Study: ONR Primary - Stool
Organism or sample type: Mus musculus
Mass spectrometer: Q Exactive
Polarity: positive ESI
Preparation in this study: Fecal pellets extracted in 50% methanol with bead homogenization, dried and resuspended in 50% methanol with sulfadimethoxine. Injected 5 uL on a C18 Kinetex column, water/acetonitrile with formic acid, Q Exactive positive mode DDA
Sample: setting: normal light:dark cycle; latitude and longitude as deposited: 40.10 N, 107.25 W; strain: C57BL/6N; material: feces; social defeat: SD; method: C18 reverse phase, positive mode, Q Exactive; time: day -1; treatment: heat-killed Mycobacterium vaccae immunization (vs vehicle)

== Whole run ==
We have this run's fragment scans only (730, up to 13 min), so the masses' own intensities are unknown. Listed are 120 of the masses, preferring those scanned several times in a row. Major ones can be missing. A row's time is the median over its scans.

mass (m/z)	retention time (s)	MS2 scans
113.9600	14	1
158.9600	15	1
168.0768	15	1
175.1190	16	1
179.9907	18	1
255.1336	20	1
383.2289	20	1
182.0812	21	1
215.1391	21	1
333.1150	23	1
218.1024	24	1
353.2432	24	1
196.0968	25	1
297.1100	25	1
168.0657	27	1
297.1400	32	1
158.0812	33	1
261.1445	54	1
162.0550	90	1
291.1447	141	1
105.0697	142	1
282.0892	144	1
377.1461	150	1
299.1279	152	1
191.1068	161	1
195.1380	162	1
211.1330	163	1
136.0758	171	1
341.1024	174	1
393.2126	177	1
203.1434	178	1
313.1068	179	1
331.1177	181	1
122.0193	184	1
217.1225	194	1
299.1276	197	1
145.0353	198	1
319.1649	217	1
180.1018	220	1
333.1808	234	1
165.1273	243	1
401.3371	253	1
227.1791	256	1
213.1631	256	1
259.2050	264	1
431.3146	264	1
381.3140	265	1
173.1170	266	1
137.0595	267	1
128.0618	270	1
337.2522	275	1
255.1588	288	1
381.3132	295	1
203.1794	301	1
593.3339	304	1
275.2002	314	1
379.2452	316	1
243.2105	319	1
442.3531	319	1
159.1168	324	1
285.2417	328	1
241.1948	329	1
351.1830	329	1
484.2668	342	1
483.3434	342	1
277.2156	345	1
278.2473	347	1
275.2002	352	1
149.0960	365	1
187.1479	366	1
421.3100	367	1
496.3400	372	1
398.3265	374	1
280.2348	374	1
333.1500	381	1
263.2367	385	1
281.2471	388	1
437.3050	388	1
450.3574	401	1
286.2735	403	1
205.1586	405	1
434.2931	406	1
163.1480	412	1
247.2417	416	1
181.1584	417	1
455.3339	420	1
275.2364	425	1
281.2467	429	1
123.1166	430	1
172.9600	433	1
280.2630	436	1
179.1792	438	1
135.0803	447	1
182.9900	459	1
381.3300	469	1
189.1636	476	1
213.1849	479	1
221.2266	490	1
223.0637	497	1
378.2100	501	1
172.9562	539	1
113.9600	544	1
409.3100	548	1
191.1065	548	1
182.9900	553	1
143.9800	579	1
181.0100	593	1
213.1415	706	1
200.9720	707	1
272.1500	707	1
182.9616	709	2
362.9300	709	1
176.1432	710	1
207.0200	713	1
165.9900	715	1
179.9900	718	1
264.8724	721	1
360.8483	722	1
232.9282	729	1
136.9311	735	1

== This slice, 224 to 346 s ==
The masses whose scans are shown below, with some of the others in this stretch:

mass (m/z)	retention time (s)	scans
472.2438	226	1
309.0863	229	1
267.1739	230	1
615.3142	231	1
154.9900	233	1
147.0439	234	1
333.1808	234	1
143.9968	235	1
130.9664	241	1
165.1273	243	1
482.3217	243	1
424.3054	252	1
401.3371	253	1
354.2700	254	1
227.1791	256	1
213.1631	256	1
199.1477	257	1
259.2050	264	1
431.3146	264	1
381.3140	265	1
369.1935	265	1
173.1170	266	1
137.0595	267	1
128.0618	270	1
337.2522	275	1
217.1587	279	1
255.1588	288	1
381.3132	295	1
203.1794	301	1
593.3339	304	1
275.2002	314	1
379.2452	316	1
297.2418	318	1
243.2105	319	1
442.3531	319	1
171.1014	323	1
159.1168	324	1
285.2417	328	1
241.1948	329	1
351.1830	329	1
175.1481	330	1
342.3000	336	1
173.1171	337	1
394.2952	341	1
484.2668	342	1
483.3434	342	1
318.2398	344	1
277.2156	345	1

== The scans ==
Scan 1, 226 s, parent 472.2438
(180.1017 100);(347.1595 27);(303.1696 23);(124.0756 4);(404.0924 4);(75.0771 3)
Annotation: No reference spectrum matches. Ranked ion formulas (unconfirmed): C25H34N3O6+ 0.32.

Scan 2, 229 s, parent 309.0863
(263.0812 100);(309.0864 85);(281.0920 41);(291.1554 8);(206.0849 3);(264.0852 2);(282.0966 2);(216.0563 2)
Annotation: Likely Flazin, O=C(O)c1cc2c([nH]c3ccccc32)c(-c2ccc(CO)o2)n1 (C17H12N2O4, [M+H]+).
Peak assignments: m/z 309.0864 C17H13N2O4+ precursor; m/z 281.0920 C16H13N2O3+; m/z 263.0812 C16H11N2O2+
Structure candidates for C17H12N2O4 [M+H]+, most likely first: Flazin, O=C(O)c1cc2c([nH]c3ccccc32)c(-c2ccc(CO)o2)n1 (75%); none of these (25%)

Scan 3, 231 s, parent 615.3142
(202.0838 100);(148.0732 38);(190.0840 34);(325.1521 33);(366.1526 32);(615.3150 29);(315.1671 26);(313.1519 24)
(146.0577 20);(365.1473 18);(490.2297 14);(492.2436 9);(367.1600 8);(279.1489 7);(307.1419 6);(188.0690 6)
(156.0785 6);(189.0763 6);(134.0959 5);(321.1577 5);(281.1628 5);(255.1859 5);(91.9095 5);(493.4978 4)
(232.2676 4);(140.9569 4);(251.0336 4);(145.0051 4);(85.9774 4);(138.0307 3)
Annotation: Tentatively Urobilinogen, CCC1=C(C)C(Cc2[nH]c(Cc3[nH]c(CC4NC(=O)C(C)=C4CC)c(C)c3CCC(=O)O)c(CCC(=O)O)c2C)NC1=O (C33H44N4O6, [M+Na]+).
Peak assignments: m/z 615.3150 C33H44N4NaO6+ precursor; m/z 490.2297 C26H33N3NaO5+; m/z 321.1577 C18H22N2NaO2+; m/z 307.1419 C17H20N2NaO2+; m/z 281.1628 C16H22N2NaO+; m/z 279.1489 C18H19N2O+; m/z 255.1859 C17H23N2+; m/z 202.0838 C10H13NNaO2+; m/z 190.0840 C9H13NNaO2+; m/z 188.0690 C9H11NNaO2+; m/z 156.0785 C9H11NNa+; m/z 148.0732 C7H11NNaO+; m/z 146.0577 C7H9NNaO+; m/z 134.0959 C9H12N+
Structure candidates for C33H44N4O6 [M+Na]+, most likely first: Urobilinogen, CCC1=C(C)C(Cc2[nH]c(Cc3[nH]c(CC4NC(=O)C(C)=C4CC)c(C)c3CCC(=O)O)c(CCC(=O)O)c2C)NC1=O (68%); CCC1=C(C)C(Cc2[nH]c(Cc3[nH]c(CC4NC(=O)C(CC)=C4C)c(C)c3CCC(=O)O)c(CCC(=O)O)c2C)NC1=O (8%); none of these (24%)

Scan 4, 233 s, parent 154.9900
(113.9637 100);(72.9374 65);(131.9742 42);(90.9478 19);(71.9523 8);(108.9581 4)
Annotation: Likely inorganic or metal-containing ion.

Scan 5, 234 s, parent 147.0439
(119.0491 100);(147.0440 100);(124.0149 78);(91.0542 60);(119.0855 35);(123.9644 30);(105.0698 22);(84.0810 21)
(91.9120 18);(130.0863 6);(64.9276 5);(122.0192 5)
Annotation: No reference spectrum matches. No confident formula. Mass differences fit CO to 119.0491. Small ions: 91.0542 C7H7+, 84.0810 C5H10N+. Commonly read as 91.0542 (benzyl or tropylium), 84.0810 (lysine or pipecolate immonium), though other structures fit.

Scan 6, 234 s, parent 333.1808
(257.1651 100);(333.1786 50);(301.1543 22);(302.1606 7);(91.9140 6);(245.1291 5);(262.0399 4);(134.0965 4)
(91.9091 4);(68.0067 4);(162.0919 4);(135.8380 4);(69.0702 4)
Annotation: Best ion formula, uncertain: C18H25N2O4+.
Peak assignments: m/z 333.1786 C18H25N2O4+ precursor; m/z 301.1543 C17H21N2O3+; m/z 257.1651 C16H21N2O+; m/z 245.1291 C14H17N2O2+; m/z 134.0965 C9H12N+

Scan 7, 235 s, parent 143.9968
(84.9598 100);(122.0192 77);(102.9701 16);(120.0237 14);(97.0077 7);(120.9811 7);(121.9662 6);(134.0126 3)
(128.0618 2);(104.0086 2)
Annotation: Likely inorganic or metal-containing ion. A better scan would help confirm this.

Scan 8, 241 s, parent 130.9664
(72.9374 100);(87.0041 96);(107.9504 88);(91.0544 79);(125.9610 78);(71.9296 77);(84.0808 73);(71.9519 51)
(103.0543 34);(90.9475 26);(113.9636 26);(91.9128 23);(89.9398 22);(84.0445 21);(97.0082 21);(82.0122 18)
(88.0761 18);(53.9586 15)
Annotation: Likely inorganic or metal-containing ion.

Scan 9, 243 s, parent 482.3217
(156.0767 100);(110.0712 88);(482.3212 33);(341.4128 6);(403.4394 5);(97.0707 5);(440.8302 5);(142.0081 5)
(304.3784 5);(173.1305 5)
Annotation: Best ion formula, uncertain: C25H44N3O6+. A better scan would help confirm this.
Peak assignments: m/z 482.3212 C25H44N3O6+ precursor; m/z 156.0767 C6H10N3O2+; m/z 110.0712 C5H8N3+

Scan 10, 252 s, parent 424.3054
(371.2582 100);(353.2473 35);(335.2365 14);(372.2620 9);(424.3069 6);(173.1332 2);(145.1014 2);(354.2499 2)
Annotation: [M+NH4]+ of C24H38O5; probably 3-Dehydrocholic acid, CC(CCC(=O)O)C1CCC2C3C(O)CC4CC(=O)CCC4(C)C3CC(O)C12C or a near isomer. Likely class: Steroids and steroid derivatives.
Peak assignments: m/z 424.3069 C24H42NO5+ precursor; m/z 371.2582 C24H35O3+; m/z 353.2473 C24H33O2+; m/z 335.2365 C24H31O+
Structure candidates for C24H38O5 [M+NH4]+, most likely first: 3-Dehydrocholic acid, CC(CCC(=O)O)C1CCC2C3C(O)CC4CC(=O)CCC4(C)C3CC(O)C12C (38%); none of these (62%)

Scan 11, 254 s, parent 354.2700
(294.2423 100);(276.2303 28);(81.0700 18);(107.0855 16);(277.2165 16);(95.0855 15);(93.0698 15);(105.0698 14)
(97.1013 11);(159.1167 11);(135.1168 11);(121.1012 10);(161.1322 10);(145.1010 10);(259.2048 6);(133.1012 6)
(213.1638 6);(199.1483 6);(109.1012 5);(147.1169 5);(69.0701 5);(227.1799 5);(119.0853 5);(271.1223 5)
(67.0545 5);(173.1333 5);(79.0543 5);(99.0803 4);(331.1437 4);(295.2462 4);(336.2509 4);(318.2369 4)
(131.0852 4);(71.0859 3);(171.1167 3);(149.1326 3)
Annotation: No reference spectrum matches. No confident formula. Small ions: 147.1169 C11H15+, 145.1010 C11H13+, 135.1168 C10H15+, 133.1012 C10H13+, 121.1012 C9H13+, 119.0853 C9H11+, 109.1012 C8H13+, 107.0855 C8H11+, 105.0698 C8H9+, 97.1013 C7H13+, 95.0855 C7H11+, 93.0698 C7H9+, 81.0700 C6H9+, 69.0701 C5H9+, 67.0545 C5H7+.

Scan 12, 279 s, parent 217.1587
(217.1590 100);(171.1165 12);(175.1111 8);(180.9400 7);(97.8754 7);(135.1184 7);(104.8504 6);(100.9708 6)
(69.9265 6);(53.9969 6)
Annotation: Best ion formula, uncertain: C15H21O+.

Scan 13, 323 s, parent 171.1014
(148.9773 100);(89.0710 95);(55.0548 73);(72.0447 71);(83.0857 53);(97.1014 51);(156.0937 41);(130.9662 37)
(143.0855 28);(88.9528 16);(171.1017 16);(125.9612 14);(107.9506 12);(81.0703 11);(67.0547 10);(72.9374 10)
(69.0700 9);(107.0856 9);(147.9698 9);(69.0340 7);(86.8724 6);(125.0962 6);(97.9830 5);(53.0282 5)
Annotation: Best ion formula, uncertain: C9H15O3+. This spectrum alone may not be enough to confirm it.

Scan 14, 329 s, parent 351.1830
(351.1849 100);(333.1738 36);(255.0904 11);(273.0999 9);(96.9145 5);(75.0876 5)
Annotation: Best ion formula, uncertain: C19H28ClN2O2+.
Peak assignments: m/z 351.1849 C19H28ClN2O2+ precursor; m/z 333.1738 C19H26ClN2O+; m/z 255.0904 C12H16ClN2O2+

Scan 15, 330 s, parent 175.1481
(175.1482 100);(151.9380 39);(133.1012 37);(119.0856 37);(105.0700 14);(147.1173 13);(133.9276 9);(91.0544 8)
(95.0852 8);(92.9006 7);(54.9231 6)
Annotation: The ion is C13H19+.
Peak assignments: m/z 175.1482 C13H19+ precursor; m/z 147.1173 C11H15+; m/z 133.1012 C10H13+; m/z 119.0856 C9H11+; m/z 105.0700 C8H9+; m/z 95.0852 C7H11+; m/z 91.0544 C7H7+

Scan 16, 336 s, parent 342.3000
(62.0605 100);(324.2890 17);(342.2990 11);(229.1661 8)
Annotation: A weak lead: NAE 18:1;O, C20H39NO3, [M+H]+.
Peak assignments: m/z 342.2990 C20H40NO3+ precursor; m/z 324.2890 C20H38NO2+; m/z 62.0605 C2H8NO+

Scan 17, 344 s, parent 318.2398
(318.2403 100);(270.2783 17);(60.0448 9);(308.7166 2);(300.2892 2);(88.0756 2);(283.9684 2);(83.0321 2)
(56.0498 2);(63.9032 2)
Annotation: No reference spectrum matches. No confident formula. Small ions: 88.0756 C4H10NO+, 60.0448 C2H6NO+, 56.0498 C3H6N+.

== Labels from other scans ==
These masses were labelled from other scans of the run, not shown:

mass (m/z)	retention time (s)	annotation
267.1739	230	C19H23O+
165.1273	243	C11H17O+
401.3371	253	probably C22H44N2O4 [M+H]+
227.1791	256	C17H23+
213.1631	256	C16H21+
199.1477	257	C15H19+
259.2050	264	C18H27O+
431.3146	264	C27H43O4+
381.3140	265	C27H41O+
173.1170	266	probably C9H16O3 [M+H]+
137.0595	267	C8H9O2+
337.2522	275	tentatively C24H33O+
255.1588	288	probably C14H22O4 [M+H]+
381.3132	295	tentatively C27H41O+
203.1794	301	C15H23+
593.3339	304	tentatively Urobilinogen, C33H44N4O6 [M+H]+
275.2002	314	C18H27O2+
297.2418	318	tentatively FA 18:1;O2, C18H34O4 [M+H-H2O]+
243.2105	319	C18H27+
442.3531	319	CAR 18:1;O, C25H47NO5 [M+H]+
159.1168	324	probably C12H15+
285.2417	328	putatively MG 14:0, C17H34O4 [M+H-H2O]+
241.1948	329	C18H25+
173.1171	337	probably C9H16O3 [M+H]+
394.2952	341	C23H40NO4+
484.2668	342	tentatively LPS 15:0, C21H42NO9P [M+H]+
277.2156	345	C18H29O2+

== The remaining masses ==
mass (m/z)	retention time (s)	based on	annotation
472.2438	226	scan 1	not assigned
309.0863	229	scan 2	likely Flazin, C17H12N2O4 [M+H]+
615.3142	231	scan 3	tentatively Urobilinogen, C33H44N4O6 [M+Na]+
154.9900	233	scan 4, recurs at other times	probably an inorganic or metal-containing ion (perhaps background, or a peak's tail)
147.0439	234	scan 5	not assigned
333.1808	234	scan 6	tentatively C18H25N2O4+
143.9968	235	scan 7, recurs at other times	probably an inorganic or metal-containing ion (perhaps background, or a peak's tail)
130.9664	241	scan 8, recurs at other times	probably an inorganic or metal-containing ion (perhaps background, or a peak's tail)
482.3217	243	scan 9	tentatively C25H44N3O6+
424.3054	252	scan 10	likely 3-Dehydrocholic acid or an isomer, C24H38O5 [M+NH4]+
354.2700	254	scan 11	not assigned
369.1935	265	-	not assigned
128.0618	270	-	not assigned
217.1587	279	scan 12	tentatively C15H21O+
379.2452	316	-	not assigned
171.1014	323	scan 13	tentatively C9H15O3+
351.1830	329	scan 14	tentatively C19H28ClN2O2+
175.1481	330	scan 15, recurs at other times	C13H19+ (perhaps background, or a peak's tail)
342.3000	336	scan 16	tentatively NAE 18:1;O, C20H39NO3 [M+H]+
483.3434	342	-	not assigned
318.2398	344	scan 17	not assigned